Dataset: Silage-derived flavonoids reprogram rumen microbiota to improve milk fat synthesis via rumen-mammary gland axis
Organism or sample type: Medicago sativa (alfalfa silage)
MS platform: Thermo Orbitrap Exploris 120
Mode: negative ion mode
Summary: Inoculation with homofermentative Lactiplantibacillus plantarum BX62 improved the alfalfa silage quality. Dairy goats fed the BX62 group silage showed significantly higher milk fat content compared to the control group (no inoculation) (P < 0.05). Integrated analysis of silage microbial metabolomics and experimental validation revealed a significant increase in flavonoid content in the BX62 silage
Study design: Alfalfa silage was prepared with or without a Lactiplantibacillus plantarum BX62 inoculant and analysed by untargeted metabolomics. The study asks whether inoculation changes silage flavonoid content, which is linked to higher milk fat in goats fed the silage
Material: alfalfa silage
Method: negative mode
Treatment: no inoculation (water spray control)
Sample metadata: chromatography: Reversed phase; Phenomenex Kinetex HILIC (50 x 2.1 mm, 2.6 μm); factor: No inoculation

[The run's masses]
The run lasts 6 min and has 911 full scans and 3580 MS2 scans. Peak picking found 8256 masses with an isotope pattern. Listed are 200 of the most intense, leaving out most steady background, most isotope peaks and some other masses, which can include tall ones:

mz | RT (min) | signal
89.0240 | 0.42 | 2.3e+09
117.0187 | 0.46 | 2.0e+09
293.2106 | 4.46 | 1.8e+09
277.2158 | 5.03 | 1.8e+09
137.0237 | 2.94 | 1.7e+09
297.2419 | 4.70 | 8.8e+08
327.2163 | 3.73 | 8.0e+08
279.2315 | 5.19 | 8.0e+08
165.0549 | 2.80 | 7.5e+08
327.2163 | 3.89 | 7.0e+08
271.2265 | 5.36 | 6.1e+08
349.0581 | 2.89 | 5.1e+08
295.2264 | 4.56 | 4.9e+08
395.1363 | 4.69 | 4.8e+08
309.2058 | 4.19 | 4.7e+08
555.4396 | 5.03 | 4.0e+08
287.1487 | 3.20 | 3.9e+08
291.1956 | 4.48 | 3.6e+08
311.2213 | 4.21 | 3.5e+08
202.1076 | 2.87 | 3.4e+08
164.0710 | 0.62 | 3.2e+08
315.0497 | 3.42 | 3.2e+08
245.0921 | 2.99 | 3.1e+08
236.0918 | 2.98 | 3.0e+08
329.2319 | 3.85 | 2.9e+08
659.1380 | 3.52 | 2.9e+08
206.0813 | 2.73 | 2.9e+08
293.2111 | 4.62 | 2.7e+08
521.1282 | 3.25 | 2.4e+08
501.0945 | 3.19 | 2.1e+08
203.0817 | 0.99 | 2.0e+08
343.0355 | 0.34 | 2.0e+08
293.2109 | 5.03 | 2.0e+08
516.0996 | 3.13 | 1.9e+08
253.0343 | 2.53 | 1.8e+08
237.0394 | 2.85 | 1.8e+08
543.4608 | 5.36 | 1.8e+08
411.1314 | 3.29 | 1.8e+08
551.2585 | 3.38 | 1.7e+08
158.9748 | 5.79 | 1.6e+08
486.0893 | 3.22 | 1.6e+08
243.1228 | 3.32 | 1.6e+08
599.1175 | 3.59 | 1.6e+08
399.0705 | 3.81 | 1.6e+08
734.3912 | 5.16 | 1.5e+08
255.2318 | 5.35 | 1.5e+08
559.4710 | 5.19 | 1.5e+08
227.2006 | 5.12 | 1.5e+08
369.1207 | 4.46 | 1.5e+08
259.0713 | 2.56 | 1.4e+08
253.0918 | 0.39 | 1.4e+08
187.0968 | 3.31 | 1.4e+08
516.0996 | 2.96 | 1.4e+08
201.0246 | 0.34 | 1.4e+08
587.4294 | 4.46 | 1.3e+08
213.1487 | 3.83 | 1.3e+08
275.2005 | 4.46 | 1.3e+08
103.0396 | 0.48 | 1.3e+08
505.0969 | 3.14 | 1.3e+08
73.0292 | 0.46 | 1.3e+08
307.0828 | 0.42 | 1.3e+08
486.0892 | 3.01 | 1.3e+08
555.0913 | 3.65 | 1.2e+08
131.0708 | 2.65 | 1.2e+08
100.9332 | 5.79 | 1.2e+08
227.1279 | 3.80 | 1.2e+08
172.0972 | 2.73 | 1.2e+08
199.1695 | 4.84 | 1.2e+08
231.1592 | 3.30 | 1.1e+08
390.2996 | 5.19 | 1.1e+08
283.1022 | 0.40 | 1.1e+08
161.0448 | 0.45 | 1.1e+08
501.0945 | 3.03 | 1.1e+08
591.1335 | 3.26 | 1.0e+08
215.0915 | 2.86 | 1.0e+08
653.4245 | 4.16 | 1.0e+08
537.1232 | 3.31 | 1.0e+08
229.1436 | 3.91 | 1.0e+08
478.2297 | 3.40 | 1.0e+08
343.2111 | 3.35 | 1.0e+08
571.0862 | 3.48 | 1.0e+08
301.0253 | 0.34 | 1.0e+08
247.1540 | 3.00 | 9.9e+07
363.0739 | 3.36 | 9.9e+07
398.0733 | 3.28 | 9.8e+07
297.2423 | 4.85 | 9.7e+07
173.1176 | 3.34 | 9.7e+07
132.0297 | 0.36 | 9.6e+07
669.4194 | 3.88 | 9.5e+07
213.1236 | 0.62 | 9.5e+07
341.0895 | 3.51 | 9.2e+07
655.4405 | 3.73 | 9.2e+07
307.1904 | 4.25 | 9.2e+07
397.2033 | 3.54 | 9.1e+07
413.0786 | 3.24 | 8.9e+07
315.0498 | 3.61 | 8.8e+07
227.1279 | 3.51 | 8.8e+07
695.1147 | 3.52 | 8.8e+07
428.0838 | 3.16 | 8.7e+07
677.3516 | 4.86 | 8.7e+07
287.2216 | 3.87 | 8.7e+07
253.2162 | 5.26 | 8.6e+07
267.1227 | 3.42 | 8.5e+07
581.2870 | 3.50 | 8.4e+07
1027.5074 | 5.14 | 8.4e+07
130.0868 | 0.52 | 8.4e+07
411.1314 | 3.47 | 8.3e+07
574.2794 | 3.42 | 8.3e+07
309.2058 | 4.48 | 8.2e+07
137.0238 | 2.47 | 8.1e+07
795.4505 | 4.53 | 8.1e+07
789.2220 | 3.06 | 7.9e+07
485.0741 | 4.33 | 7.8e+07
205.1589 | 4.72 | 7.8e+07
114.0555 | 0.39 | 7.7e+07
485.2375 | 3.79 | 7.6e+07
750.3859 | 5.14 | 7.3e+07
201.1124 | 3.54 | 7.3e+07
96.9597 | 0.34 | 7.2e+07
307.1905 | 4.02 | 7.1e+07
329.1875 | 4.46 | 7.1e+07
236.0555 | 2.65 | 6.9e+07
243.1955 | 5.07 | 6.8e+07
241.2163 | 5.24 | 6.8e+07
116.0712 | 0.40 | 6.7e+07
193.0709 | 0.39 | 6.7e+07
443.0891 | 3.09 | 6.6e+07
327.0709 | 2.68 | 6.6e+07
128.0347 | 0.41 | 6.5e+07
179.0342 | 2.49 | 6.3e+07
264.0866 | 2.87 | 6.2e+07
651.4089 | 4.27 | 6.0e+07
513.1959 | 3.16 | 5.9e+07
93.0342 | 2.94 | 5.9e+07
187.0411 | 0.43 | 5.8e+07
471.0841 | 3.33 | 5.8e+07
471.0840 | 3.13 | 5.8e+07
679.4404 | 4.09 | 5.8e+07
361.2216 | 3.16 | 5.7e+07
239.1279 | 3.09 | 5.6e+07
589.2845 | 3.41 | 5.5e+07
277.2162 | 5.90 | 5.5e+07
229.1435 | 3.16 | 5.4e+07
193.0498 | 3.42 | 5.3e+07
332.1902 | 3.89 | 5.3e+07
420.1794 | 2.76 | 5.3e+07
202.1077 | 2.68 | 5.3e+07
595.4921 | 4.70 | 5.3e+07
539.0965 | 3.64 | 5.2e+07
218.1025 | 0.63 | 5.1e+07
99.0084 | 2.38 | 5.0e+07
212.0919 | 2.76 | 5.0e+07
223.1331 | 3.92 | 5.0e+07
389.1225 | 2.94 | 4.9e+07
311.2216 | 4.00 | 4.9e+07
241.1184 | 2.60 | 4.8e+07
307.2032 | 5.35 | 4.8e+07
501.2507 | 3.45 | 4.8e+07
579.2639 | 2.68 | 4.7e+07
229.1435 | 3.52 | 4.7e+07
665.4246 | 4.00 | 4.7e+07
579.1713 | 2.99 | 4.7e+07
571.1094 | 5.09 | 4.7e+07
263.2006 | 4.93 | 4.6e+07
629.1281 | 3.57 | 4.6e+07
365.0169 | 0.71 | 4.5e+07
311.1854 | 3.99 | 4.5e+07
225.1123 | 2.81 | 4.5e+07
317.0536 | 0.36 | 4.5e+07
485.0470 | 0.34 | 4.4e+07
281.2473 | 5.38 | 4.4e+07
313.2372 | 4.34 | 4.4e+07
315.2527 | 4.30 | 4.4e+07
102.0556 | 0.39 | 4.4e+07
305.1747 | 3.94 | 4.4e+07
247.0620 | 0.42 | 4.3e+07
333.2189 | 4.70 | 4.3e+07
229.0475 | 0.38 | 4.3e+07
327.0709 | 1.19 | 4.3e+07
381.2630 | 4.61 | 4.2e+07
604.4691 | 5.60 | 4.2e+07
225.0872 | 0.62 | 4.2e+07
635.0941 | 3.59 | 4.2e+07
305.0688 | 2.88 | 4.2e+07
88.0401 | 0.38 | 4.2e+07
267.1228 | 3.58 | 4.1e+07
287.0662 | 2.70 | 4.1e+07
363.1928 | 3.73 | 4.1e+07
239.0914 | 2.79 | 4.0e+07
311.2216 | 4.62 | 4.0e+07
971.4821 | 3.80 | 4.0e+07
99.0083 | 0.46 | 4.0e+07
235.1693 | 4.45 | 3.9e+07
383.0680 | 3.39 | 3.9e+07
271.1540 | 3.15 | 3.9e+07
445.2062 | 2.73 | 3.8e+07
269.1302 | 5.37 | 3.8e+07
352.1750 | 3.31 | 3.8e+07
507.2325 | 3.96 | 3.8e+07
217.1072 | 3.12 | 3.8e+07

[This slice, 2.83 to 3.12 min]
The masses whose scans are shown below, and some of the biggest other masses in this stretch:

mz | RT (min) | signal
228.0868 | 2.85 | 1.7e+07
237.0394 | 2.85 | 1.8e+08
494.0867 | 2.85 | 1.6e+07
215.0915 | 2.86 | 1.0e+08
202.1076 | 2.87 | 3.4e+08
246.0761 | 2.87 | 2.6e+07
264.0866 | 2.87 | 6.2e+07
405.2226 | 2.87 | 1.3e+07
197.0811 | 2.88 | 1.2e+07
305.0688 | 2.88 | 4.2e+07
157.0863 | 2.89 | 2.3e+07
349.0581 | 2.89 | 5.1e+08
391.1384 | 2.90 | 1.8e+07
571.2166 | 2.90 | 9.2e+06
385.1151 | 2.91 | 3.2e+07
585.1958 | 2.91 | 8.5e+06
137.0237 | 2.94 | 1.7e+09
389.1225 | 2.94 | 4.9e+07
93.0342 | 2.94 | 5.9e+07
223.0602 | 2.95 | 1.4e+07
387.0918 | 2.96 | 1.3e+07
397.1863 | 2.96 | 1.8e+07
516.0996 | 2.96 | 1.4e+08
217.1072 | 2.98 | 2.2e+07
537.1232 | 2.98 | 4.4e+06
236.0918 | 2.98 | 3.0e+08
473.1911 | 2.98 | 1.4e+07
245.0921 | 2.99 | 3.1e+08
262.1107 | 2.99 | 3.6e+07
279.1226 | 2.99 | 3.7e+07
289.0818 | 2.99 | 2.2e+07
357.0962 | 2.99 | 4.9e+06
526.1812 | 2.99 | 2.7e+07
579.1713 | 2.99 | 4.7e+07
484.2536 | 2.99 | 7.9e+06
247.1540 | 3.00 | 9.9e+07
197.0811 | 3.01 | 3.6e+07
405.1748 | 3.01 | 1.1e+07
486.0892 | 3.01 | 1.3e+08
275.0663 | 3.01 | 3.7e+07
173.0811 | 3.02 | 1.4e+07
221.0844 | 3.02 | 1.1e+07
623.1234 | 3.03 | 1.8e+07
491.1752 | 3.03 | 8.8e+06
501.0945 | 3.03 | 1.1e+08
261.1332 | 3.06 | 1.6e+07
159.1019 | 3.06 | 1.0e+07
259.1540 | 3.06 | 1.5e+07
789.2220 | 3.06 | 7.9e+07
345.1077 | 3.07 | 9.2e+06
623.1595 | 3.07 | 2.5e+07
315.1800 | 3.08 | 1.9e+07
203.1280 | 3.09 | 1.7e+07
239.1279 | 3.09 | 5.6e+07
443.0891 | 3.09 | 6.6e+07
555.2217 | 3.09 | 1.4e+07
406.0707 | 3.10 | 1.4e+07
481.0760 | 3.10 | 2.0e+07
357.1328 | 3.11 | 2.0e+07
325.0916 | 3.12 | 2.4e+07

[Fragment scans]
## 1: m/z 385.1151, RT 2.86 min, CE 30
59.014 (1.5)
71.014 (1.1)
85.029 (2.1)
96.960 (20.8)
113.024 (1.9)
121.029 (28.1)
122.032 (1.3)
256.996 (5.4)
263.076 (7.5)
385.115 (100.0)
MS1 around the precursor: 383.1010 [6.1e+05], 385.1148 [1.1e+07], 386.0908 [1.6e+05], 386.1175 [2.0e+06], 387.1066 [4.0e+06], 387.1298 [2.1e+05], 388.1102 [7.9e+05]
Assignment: Ion formula probably C14H25O10S-. This scan alone may not settle the call. Confidence 0.88.
Peak assignments:
  59.014 C2H3O2-
  85.029 C4H5O2-
  96.960 HO4S-
  113.024 C5H5O3-
  121.029 C7H5O2-
  256.996 C6H9O9S- loss of C8H16O
  263.076 C10H15O8- loss of C4H10O2S
  385.115 C14H25O10S- precursor

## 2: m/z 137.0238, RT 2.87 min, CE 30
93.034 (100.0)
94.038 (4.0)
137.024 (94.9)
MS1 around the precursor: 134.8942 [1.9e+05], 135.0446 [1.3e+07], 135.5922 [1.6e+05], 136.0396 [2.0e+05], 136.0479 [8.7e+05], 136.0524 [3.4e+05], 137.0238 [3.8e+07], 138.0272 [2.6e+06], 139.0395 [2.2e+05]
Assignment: Tentatively Salicylic acid, O=C(O)c1ccccc1O (C7H6O3, [M-H]-). Confidence 0.52.
Candidates for C7H6O3 [M-H]-, with the chance of each:
  0.52 Salicylic acid, O=C(O)c1ccccc1O
  0.18 4-Hydroxybenzoic acid, O=C(O)c1ccc(O)cc1
  0.05 O=C(O)C1=CC(=CO)C=C1
  0.25 something else
Peak assignments:
  93.034 C6H5O- loss of CO2
  137.024 C7H5O3- precursor

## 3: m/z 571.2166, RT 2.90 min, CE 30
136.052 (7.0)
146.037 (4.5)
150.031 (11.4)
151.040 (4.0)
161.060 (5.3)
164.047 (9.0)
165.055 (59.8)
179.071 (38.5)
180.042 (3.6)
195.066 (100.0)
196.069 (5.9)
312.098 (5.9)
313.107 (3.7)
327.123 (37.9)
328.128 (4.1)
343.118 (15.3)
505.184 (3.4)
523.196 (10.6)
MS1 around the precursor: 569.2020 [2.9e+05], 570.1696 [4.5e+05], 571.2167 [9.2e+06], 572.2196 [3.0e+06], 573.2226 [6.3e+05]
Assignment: C30H35O11-; most likely C30H36O11 as [M-H]-. No structure assigned. Confidence 0.98.
Peak assignments:
  150.031 C8H6O3-•
  151.040 C8H7O3-
  161.060 C10H9O2-
  165.055 C9H9O3-
  179.071 C10H11O3-
  195.066 C10H11O4-
  327.123 C19H19O5-
  343.118 C19H19O6-
  523.196 C29H31O9- loss of CH4O2

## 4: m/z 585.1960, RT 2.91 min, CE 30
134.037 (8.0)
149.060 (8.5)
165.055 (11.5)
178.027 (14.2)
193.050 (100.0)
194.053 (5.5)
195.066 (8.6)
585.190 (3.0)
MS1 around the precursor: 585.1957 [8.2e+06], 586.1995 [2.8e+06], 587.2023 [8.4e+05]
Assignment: The ion is C30H33O12-. Confidence 1.00.
Peak assignments:
  149.060 C9H9O2-
  165.055 C9H9O3-
  178.027 C9H6O4-•
  193.050 C10H9O4-
  195.066 C10H11O4-
  585.190 C30H33O12- precursor

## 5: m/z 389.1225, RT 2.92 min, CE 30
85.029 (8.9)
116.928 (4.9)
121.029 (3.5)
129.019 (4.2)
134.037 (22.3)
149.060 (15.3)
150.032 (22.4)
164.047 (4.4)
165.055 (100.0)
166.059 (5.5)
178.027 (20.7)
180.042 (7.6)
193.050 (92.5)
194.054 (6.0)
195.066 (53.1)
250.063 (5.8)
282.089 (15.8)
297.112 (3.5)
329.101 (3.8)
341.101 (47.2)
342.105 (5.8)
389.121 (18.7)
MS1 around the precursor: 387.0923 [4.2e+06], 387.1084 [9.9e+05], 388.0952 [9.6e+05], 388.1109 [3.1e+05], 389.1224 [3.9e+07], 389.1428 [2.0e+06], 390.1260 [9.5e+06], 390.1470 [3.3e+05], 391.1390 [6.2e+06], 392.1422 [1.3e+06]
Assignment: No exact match. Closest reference: 3-methoxy-4-[2-methoxy-4-(1,2,3-trihydroxypropyl)phenoxy]benzoic acid, COc1cc(C(=O)O)ccc1Oc1ccc(C(O)C(O)CO)cc1OC ([M-H]- 363.1085), shifted by +26.0157 (+C2H2). Formula C20H22O8, [M-H]-. Most simply C2H2 more (two carbons and a double bond), position undetermined. The link is tentative.
Peak assignments:
  121.029 C7H5O2-
  134.037 C8H6O2-•
  149.060 C9H9O2-
  150.032 C8H6O3-•
  165.055 C9H9O3-
  178.027 C9H6O4-•
  193.050 C10H9O4- loss of C10H12O4
  195.066 C10H11O4- loss of C10H10O4
  282.089 C17H14O4-•
  297.112 C18H17O4- loss of C2H4O4
  341.101 C19H17O6- loss of CH4O2
  389.121 C20H21O8- precursor

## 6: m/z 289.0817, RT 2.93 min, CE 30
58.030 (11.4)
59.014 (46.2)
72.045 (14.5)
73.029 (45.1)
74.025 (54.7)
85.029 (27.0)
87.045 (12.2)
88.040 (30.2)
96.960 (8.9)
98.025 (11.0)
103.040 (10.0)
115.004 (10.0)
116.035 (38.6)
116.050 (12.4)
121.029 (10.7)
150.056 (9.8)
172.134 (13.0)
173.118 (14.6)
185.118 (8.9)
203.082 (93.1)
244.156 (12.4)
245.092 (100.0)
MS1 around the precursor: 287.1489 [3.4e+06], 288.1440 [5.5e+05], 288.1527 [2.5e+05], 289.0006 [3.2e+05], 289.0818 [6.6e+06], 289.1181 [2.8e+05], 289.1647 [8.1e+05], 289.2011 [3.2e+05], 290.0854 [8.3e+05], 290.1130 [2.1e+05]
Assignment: C14H13N2O5-; most likely C14H14N2O5 as [M-H]-. No structure assigned. Confidence 0.99.
Peak assignments:
  58.030 C2H4NO-
  59.014 C2H3O2-
  72.045 C3H6NO-
  73.029 C3H5O2-
  74.025 C2H4NO2-
  85.029 C4H5O2-
  87.045 C4H7O2-
  88.040 C3H6NO2-
  98.025 C4H4NO2- loss of C10H9NO3
  103.040 C4H7O3- loss of C10H6N2O2
  115.004 C4H3O4- loss of C10H10N2O
  116.035 C4H6NO3- loss of C10H7NO2
  116.050 C8H6N- loss of C6H7NO5
  121.029 C7H5O2- loss of C7H8N2O3
  150.056 C8H8NO2- loss of C6H5NO3
  203.082 C11H11N2O2- loss of C3H2O3
  245.092 C13H13N2O3- loss of CO2

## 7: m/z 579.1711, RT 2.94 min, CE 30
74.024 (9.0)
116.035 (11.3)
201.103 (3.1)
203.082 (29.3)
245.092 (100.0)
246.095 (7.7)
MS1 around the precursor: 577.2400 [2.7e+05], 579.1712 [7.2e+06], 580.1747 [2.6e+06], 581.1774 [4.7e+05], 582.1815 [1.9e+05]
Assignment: Comes out with scan 6, and the two masses fit one molecule, C14H14N2O5, as [M-H]- there and [2M-H]- here. That would make the ion C28H27N4O10-.
Peak assignments:
  74.024 C2H4NO2-
  116.035 C4H6NO3-
  203.082 C11H11N2O2-
  245.092 C13H13N2O3-

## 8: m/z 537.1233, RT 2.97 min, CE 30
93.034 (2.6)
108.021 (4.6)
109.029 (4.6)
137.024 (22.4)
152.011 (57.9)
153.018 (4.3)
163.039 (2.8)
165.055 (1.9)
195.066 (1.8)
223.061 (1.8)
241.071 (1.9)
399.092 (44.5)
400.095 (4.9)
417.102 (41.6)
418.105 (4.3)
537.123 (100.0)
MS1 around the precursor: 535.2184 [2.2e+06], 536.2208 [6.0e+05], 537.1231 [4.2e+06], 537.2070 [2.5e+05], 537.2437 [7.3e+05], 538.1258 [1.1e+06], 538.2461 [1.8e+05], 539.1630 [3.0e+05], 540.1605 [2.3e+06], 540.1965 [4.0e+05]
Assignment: The ion is C24H25O14-. Confidence 0.99.
Peak assignments:
  93.034 C6H5O-
  109.029 C6H5O2-
  137.024 C7H5O3-
  152.011 C7H4O4-•
  153.018 C7H5O4-
  163.039 C9H7O3-
  399.092 C17H19O11- loss of C7H6O3
  417.102 C17H21O12- loss of C7H4O2
  537.123 C24H25O14- precursor

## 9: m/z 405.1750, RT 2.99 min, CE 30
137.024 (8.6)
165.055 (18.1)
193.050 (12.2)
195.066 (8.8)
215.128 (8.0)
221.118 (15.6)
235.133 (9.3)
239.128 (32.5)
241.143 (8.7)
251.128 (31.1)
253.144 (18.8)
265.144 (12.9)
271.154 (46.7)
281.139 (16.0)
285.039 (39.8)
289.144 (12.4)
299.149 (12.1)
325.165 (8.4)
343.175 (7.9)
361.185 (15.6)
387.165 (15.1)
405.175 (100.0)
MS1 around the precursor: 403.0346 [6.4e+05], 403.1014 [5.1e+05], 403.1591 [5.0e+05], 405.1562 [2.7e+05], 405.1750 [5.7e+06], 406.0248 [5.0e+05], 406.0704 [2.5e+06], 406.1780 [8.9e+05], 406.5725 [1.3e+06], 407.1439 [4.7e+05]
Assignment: The ion is C18H29O10-. Confidence 0.97.
Peak assignments:
  137.024 C7H5O3-
  165.055 C9H9O3-
  193.050 C10H9O4-
  195.066 C10H11O4-
  215.128 C11H19O4- loss of C7H10O6
  221.118 C13H17O3- loss of C5H12O7
  235.133 C14H19O3- loss of C4H10O7
  239.128 C13H19O4- loss of C5H10O6
  241.143 C13H21O4- loss of C5H8O6
  251.128 C14H19O4- loss of C4H10O6
  253.144 C14H21O4- loss of C4H8O6
  265.144 C15H21O4- loss of C3H8O6
  271.154 C14H23O5- loss of C4H6O5
  281.139 C15H21O5- loss of C3H8O5
  289.144 C17H21O4-
  299.149 C15H23O6- loss of C3H6O4
  325.165 C17H25O6- loss of CH4O4
  343.175 C17H27O7- loss of CH2O3
  361.185 C17H29O8- loss of CO2
  387.165 C18H27O9- loss of H2O
  405.175 C18H29O10- precursor

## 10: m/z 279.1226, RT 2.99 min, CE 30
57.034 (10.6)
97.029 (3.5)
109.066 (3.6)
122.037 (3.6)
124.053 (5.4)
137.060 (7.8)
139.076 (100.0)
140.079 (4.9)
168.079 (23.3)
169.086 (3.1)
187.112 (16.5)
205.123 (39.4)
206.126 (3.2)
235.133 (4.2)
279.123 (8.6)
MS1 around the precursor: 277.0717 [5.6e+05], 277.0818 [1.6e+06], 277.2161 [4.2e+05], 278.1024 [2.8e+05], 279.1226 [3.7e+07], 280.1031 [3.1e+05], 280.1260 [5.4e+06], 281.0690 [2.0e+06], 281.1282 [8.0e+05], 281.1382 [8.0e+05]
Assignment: C15H19O5-; most likely C15H20O5 as [M-H]-. No structure assigned. Confidence 1.00.
Candidates for C15H20O5 [M-H]-, with the chance of each:
  0.27 Phaseic acid, CC(C=CC1(O)C2(C)COC1(C)CC(=O)C2)=CC(=O)O
  0.04 CC(C=CC12OCC1(O)CC(=O)CC2(C)C)=CC(=O)O
  0.69 something else
Peak assignments:
  57.034 C3H5O-
  137.060 C8H9O2- loss of C7H10O3
  139.076 C8H11O2- loss of C7H8O3
  168.079 C9H12O3-•
  187.112 C13H15O- loss of C2H4O4
  205.123 C13H17O2- loss of C2H2O3
  235.133 C14H19O3- loss of CO2
  279.123 C15H19O5- precursor

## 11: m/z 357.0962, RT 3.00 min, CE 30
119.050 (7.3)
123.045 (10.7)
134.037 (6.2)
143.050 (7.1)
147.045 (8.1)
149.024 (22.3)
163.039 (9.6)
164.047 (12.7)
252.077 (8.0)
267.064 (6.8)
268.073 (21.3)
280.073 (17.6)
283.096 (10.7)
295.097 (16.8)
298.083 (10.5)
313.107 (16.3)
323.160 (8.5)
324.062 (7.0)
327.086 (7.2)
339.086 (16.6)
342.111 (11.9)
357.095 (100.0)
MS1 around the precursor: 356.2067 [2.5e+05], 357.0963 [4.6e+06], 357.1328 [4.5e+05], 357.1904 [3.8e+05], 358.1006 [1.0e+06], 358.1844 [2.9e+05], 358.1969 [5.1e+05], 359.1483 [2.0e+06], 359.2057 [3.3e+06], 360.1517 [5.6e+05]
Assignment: The ion is C19H17O7-. Confidence 1.00.
Peak assignments:
  119.050 C8H7O-
  123.045 C7H7O2-
  134.037 C8H6O2-•
  143.050 C10H7O-
  147.045 C9H7O2-
  149.024 C8H5O3-
  163.039 C9H7O3- loss of C10H10O4
  164.047 C9H8O3-•
  252.077 C16H12O3-•
  267.064 C16H11O4- loss of C3H6O3
  268.073 C16H12O4-•
  280.073 C17H12O4-•
  295.097 C18H15O4- loss of CH2O3
  298.083 C17H14O5-•
  313.107 C18H17O5- loss of CO2
  324.062 C18H12O6-•
  327.086 C18H15O6- loss of CH2O
  339.086 C19H15O6- loss of H2O
  357.095 C19H17O7- precursor

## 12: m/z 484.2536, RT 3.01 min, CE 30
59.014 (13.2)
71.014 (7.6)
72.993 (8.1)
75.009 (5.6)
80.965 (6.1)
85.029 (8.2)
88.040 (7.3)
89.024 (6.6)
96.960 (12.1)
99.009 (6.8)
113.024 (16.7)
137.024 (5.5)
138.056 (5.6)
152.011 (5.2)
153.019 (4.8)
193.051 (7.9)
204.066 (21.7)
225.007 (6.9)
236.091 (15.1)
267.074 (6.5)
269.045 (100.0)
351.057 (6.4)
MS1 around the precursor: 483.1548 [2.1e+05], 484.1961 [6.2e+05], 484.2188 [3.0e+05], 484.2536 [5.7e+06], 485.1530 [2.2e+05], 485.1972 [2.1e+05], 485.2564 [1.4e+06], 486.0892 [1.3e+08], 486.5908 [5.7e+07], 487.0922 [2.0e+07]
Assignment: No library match. Formula: undetermined. Small ions: 113.024 C5H5O3-, 99.009 C4H3O3-, 89.024 C3H5O3-, 88.040 C3H6NO2-, 85.029 C4H5O2-, 75.009 C2H3O3-, 72.993 C2HO3-, 71.014 C3H3O2-, 59.014 C2H3O2-. Possible markers: 113.024 (hexuronic acid or hexose fragment).

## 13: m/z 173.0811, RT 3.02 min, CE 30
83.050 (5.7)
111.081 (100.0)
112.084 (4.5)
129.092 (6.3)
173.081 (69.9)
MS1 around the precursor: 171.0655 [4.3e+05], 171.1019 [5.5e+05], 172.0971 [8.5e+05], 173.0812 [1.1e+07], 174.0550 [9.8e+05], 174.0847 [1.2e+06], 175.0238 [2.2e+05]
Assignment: [M-H]-, C8H14O4, OC(=O)CCCCCCC(=O)O, Suberic acid [level 2]. Belongs to Lipids and lipid-like molecules / Fatty Acyls.
Peak assignments:
  83.050 C5H7O- loss of C3H6O3
  111.081 C7H11O- loss of CH2O3
  129.092 C7H13O2- loss of CO2
  173.081 C8H13O4- precursor

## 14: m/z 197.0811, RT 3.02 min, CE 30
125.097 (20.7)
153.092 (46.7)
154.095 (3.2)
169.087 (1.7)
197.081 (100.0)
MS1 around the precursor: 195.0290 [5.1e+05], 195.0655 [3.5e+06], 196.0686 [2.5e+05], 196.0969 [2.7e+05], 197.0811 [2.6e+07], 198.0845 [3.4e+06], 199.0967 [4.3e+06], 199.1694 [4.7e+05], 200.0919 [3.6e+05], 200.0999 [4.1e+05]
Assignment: Ion formula probably C10H13O4-. Confidence 0.66.
Peak assignments:
  125.097 C8H13O- loss of C2O3
  153.092 C9H13O2- loss of CO2
  197.081 C10H13O4- precursor

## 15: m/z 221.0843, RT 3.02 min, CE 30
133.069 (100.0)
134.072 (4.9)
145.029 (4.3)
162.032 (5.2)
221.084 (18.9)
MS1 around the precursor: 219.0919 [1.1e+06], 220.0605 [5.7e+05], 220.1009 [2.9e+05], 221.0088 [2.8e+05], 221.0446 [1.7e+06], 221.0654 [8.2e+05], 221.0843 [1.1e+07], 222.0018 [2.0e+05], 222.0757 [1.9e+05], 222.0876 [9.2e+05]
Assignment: C9H17O4S-; most likely C9H18O4S as [M-H]-. No structure assigned. Confidence 0.98.
Peak assignments:
  133.069 C6H13OS- loss of C3H4O3
  221.084 C9H17O4S- precursor

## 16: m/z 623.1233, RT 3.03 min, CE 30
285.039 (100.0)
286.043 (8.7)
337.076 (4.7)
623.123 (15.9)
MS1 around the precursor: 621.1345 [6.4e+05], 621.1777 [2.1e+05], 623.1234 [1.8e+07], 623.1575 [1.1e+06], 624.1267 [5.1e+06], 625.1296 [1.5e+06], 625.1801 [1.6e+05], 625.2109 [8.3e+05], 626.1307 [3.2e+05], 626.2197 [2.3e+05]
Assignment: C27H27O17-; most likely C27H28O17 as [M-H]-. No structure assigned. Confidence 0.98. Likely class: Flavonoids.
Peak assignments:
  285.039 C15H9O6-
  337.076 C12H17O11-
  623.123 C27H27O17- precursor

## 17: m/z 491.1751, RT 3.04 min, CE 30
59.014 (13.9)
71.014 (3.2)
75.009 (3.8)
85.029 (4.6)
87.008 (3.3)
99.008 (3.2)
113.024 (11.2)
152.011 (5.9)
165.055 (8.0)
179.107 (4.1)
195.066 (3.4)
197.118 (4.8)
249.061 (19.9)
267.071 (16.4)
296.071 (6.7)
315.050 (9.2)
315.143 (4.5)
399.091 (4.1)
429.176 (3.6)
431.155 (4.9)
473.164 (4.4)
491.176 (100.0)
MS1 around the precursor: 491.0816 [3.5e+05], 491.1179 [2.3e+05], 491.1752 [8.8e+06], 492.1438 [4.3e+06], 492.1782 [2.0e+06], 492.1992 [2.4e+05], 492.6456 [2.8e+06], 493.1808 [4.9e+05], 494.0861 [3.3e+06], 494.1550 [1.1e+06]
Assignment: The ion is C21H31O13-. Confidence 0.99.
Peak assignments:
  59.014 C2H3O2-
  71.014 C3H3O2-
  75.009 C2H3O3-
  85.029 C4H5O2-
  87.008 C3H3O3-
  99.008 C4H3O3-
  113.024 C5H5O3-
  152.011 C7H4O4-•
  165.055 C9H9O3-
  179.107 C11H15O2-
  195.066 C10H11O4-
  197.118 C11H17O3-
  249.061 C9H13O8-
  267.071 C9H15O9-
  315.143 C15H23O7- loss of C6H8O6
  429.176 C20H29O10- loss of CH2O3
  431.155 C19H27O11- loss of C2H4O2
  473.164 C21H29O12- loss of H2O
  491.176 C21H31O13- precursor

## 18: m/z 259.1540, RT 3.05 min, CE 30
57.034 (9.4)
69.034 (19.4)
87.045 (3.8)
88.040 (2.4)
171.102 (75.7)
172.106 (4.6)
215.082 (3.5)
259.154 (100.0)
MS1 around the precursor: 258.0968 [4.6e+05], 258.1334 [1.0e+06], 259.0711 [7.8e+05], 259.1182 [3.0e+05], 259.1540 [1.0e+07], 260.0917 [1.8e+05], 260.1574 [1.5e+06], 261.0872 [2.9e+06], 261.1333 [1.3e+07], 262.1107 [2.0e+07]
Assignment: Level 3: related to FA 18:2;O3, with -C5H8 (-68.0626 Da). Formula C13H24O5, [M-H]-. Treat the relationship as a lead only.
Peak assignments:
  57.034 C3H5O-
  69.034 C4H5O- loss of C9H18O4
  87.045 C4H7O2- loss of C9H16O3
  171.102 C9H15O3- loss of C4H8O2
  259.154 C13H23O5- precursor

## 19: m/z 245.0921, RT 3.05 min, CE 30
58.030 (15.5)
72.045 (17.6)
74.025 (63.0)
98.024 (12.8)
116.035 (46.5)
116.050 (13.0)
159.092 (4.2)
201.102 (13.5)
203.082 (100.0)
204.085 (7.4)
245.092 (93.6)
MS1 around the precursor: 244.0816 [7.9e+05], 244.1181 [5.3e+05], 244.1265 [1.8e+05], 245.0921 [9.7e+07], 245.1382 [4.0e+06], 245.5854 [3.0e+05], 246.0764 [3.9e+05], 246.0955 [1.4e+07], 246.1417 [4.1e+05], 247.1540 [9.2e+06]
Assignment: N-Acetyltryptophan, C13H14N2O3, [M-H]-, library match (level 2). SMILES CC(O)=NC(Cc1c[nH]c2ccccc12)C(=O)O. Compound class: Organic acids and derivatives / Carboxylic acids and derivatives.
Peak assignments:
  58.030 C2H4NO- loss of C11H9NO2
  72.045 C3H6NO- loss of C10H7NO2
  74.025 C2H4NO2- glycinate
  98.024 C4H4NO2- loss of C9H9NO
  116.035 C4H6NO3- loss of C9H7N
  116.050 C8H6N- loss of C5H7NO3
  159.092 C10H11N2- loss of C3H2O3
  201.102 C12H13N2O- loss of CO2
  203.082 C11H11N2O2- loss of C2H2O
  245.092 C13H13N2O3- precursor

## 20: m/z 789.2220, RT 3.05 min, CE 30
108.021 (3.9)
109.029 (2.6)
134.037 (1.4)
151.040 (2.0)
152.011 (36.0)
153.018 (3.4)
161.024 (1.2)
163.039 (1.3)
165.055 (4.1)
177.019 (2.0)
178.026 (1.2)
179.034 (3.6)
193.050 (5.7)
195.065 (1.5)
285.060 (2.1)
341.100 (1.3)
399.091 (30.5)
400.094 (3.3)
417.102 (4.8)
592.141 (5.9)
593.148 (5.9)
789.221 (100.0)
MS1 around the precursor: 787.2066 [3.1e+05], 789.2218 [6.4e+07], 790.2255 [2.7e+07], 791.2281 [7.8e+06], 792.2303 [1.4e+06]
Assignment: C37H41O19-; most likely C37H42O19 as [M-H]-. No structure assigned. Confidence 0.98. Likely class: Lignan glycosides.
Candidates for C37H42O19 [M-H]-, with the chance of each:
  0.47 COc1cc(C(O)C(CO)Oc2ccc(C=CC(=O)OCC3(O)COC(OC4C(Oc5ccc(O)c(C(=O)O)c5)OCC(O)C4O)C3O)cc2OC)ccc1O
  0.04 COc1cc(C(O)C(CO)Oc2ccc(C=CC(=O)OCC3(O)COC(OC4C(Oc5ccc(C(=O)O)c(O)c5)OCC(O)C4O)C3O)cc2OC)ccc1O
  0.49 something else
Peak assignments:
  108.021 C6H4O2-•
  109.029 C6H5O2-
  151.040 C8H7O3-
  152.011 C7H4O4-•
  153.018 C7H5O4-
  165.055 C9H9O3-
  177.019 C9H5O4-
  179.034 C9H7O4-
  193.050 C10H9O4-
  195.065 C10H11O4-
  285.060 C12H13O8-
  399.091 C17H19O11-
  417.102 C17H21O12-
  592.141 C27H28O15-•
  593.148 C27H29O15- loss of C10H12O4
  789.221 C37H41O19- precursor

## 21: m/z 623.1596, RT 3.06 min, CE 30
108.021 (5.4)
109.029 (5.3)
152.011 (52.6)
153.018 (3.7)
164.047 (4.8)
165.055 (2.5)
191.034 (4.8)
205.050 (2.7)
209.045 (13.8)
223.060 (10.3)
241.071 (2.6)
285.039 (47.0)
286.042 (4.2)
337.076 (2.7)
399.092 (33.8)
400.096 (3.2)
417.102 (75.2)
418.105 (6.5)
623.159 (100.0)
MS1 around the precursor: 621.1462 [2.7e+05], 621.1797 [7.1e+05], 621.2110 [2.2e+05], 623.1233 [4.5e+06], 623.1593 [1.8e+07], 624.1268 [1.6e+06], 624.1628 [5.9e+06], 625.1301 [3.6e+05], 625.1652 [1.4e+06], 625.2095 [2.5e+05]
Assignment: C28H31O16-; most likely C28H32O16 as [M-H]-. No structure assigned. Confidence 0.99. Likely class: Organooxygen compounds.
Candidates for C28H32O16 [M-H]-, with the chance of each:
  0.14 COc1cc(C=CC(=O)OCC2(O)COC(OC3C(Oc4ccc(O)c(C(=O)O)c4)OCC(O)C3O)C2O)cc(OC)c1O (in silico)
  0.86 something else
Peak assignments:
  109.029 C6H5O2-
  152.011 C7H4O4-•
  191.034 C10H7O4-
  209.045 C10H9O5-
  223.060 C11H11O5-
  285.039 C15H9O6-
  399.092 C17H19O11-
  417.102 C17H21O12-
  623.159 C28H31O16- precursor

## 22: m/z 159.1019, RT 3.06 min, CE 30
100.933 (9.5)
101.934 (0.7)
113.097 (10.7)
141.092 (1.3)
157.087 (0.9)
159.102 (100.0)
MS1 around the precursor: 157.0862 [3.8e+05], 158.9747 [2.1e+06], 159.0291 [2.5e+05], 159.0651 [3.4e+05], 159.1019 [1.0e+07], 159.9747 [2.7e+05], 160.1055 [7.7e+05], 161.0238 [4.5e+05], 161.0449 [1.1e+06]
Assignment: The ion is C8H15O3-. Confidence 1.00.
Peak assignments:
  113.097 C7H13O- loss of CH2O2
  141.092 C8H13O2- loss of H2O
  159.102 C8H15O3- precursor

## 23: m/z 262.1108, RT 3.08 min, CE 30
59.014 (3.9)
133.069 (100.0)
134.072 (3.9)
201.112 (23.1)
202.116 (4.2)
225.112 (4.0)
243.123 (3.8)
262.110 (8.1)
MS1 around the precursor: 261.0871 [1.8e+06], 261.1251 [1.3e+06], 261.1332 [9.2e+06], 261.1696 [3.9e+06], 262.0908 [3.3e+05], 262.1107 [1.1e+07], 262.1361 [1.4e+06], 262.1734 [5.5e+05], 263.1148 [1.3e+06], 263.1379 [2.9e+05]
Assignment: C11H20NO4S-; most likely C11H21NO4S as [M-H]-. No structure assigned. Confidence 0.97. Likely class: Carboxylic acids and derivatives.
Candidates for C11H21NO4S [M-H]-, with the chance of each:
  0.46 2-acetamido-3-(6-hydroxyhexylsulfanyl)propanoic acid, CC(=O)NC(CSCCCCCCO)C(=O)O
  0.54 something else
Peak assignments:
  133.069 C6H13OS- loss of C5H7NO3
  201.112 C10H17O4- loss of CH3NS
  262.110 C11H20NO4S- precursor

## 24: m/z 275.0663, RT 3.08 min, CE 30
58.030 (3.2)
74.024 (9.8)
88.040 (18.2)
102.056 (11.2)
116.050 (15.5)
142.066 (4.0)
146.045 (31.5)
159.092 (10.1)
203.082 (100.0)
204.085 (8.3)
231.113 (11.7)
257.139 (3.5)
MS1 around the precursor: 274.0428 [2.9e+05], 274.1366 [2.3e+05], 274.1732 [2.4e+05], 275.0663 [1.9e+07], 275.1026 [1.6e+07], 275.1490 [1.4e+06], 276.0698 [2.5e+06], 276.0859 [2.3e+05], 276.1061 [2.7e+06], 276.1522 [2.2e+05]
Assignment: C13H11N2O5-; most likely C13H12N2O5 as [M-H]-. No structure assigned. Confidence 0.97. Likely class: Carboxylic acids and derivatives.
Candidates for C13H12N2O5 [M-H]-, with the chance of each:
  0.19 O=C(O)C(=O)NC(Cc1c[nH]c2ccccc12)C(=O)O (in silico)
  0.81 something else
Peak assignments:
  74.024 C2H4NO2-
  88.040 C3H6NO2- loss of C10H5NO3
  116.050 C8H6N- loss of C5H5NO5
  159.092 C10H11N2- loss of C3O5
  203.082 C11H11N2O2- loss of C2O3

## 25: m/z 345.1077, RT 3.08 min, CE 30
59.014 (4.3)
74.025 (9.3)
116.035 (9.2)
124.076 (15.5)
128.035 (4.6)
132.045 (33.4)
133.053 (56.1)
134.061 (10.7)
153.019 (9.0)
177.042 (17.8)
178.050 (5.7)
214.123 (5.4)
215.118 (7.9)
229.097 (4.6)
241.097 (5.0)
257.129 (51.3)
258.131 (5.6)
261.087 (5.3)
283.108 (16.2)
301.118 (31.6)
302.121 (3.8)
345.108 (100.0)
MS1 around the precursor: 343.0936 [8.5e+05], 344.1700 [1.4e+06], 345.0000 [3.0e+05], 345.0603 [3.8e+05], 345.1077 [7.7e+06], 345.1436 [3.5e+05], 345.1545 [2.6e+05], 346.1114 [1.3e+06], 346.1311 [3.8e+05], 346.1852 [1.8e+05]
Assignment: C17H17N2O6-; most likely C17H18N2O6 as [M-H]-. No structure assigned. Confidence 0.85.
Peak assignments:
  59.014 C2H3O2-
  74.025 C2H4NO2-
  116.035 C4H6NO3-
  124.076 C7H10NO-
  128.035 C5H6NO3-
  132.045 C8H6NO-
  133.053 C8H7NO-•
  134.061 C8H8NO-
  153.019 C7H5O4- loss of C10H12N2O2
  177.042 C9H7NO3-•
  178.050 C9H8NO3- loss of C8H9NO3
  214.123 C14H16NO- loss of C3HNO5
  215.118 C13H15N2O- loss of C4H2O5
  229.097 C13H13N2O2- loss of C4H4O4
  241.097 C14H13N2O2- loss of C3H4O4
  257.129 C15H17N2O2- loss of C2O4
  261.087 C13H13N2O4- loss of C4H4O2
  283.108 C16H15N2O3- loss of CH2O3
  301.118 C16H17N2O4- loss of CO2
  345.108 C17H17N2O6- precursor

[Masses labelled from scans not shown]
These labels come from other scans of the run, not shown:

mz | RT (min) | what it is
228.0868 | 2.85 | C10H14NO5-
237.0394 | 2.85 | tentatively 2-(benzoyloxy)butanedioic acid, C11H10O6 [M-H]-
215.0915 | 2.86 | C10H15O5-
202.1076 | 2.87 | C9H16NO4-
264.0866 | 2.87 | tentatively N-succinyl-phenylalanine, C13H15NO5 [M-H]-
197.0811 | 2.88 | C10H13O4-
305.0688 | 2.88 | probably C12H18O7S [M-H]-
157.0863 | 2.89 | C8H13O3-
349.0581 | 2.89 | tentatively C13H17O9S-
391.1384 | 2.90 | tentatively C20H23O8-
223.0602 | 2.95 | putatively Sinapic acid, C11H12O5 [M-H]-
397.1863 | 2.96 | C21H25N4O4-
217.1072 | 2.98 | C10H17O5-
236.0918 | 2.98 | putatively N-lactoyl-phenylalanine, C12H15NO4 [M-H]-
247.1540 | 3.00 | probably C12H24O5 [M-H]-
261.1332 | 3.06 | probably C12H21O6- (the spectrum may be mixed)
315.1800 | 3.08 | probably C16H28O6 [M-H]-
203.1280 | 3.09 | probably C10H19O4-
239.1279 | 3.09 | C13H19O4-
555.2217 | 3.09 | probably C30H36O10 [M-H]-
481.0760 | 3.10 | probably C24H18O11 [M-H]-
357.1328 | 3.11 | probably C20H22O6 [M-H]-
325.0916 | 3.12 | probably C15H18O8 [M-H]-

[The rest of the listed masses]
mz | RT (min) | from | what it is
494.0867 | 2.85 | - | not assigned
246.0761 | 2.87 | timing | probably [M-H-H2O]- of the molecule that gives 264.0866 (tentatively N-succinyl-phenylalanine)
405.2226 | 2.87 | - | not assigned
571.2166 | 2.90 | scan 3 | probably C30H36O11 [M-H]-
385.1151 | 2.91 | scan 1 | tentatively C14H25O10S-
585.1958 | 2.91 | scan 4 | C30H33O12-
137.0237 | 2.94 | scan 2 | tentatively Salicylic acid, C7H6O3 [M-H]-
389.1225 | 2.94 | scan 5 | probably C20H22O8 [M-H]-
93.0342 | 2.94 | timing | probably an in-source fragment of the molecule that gives 137.0237 (tentatively Salicylic acid)
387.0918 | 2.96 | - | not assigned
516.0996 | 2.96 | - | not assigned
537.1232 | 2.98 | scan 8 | C24H25O14-
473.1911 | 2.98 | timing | probably [2M-H]- of the molecule that gives 236.0918 (putatively N-lactoyl-phenylalanine)
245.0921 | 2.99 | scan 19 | putatively N-Acetyltryptophan, C13H14N2O3 [M-H]-
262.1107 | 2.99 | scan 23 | probably C11H21NO4S [M-H]-
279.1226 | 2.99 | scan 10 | probably C15H20O5 [M-H]-
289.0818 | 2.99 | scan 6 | probably C14H14N2O5 [M-H]-
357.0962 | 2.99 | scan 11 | C19H17O7-
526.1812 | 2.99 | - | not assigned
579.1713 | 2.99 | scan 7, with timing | probably [2M-H]- of the molecule that gives 289.0818 (C14H14N2O5)
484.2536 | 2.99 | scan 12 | not assigned
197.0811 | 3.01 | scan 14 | tentatively C10H13O4-
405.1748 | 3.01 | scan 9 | C18H29O10-
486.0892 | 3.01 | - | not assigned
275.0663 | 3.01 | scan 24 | probably C13H12N2O5 [M-H]-
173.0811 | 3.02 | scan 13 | putatively Suberic acid, C8H14O4 [M-H]-
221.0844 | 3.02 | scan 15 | probably C9H18O4S [M-H]-
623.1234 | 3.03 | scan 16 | probably C27H28O17 [M-H]-
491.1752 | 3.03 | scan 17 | C21H31O13-
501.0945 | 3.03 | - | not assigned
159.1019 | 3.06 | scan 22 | C8H15O3-
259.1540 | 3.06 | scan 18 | probably C13H24O5 [M-H]-
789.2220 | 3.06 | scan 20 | probably C37H42O19 [M-H]-
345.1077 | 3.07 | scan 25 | probably C17H18N2O6 [M-H]-
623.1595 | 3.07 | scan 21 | probably C28H32O16 [M-H]-
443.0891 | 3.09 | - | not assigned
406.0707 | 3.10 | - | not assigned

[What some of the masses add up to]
- At 2.87 min, 2 masses probably come from one molecule, tentatively N-succinyl-phenylalanine (C13H15NO5): 264.0866 [M-H]- and 246.0761 [M-H-H2O]-.
- At 2.94 min, 2 masses probably come from one molecule, tentatively Salicylic acid (C7H6O3): 137.0237 [M-H]- and 93.0342 fragment.
- At 2.98 min, 2 masses probably come from one molecule, putatively N-lactoyl-phenylalanine (C12H15NO4): 236.0918 [M-H]- and 473.1911 [2M-H]-.
- At 2.99 min, 2 masses probably come from one molecule, C14H14N2O5: 289.0818 [M-H]- and 579.1713 [2M-H]-.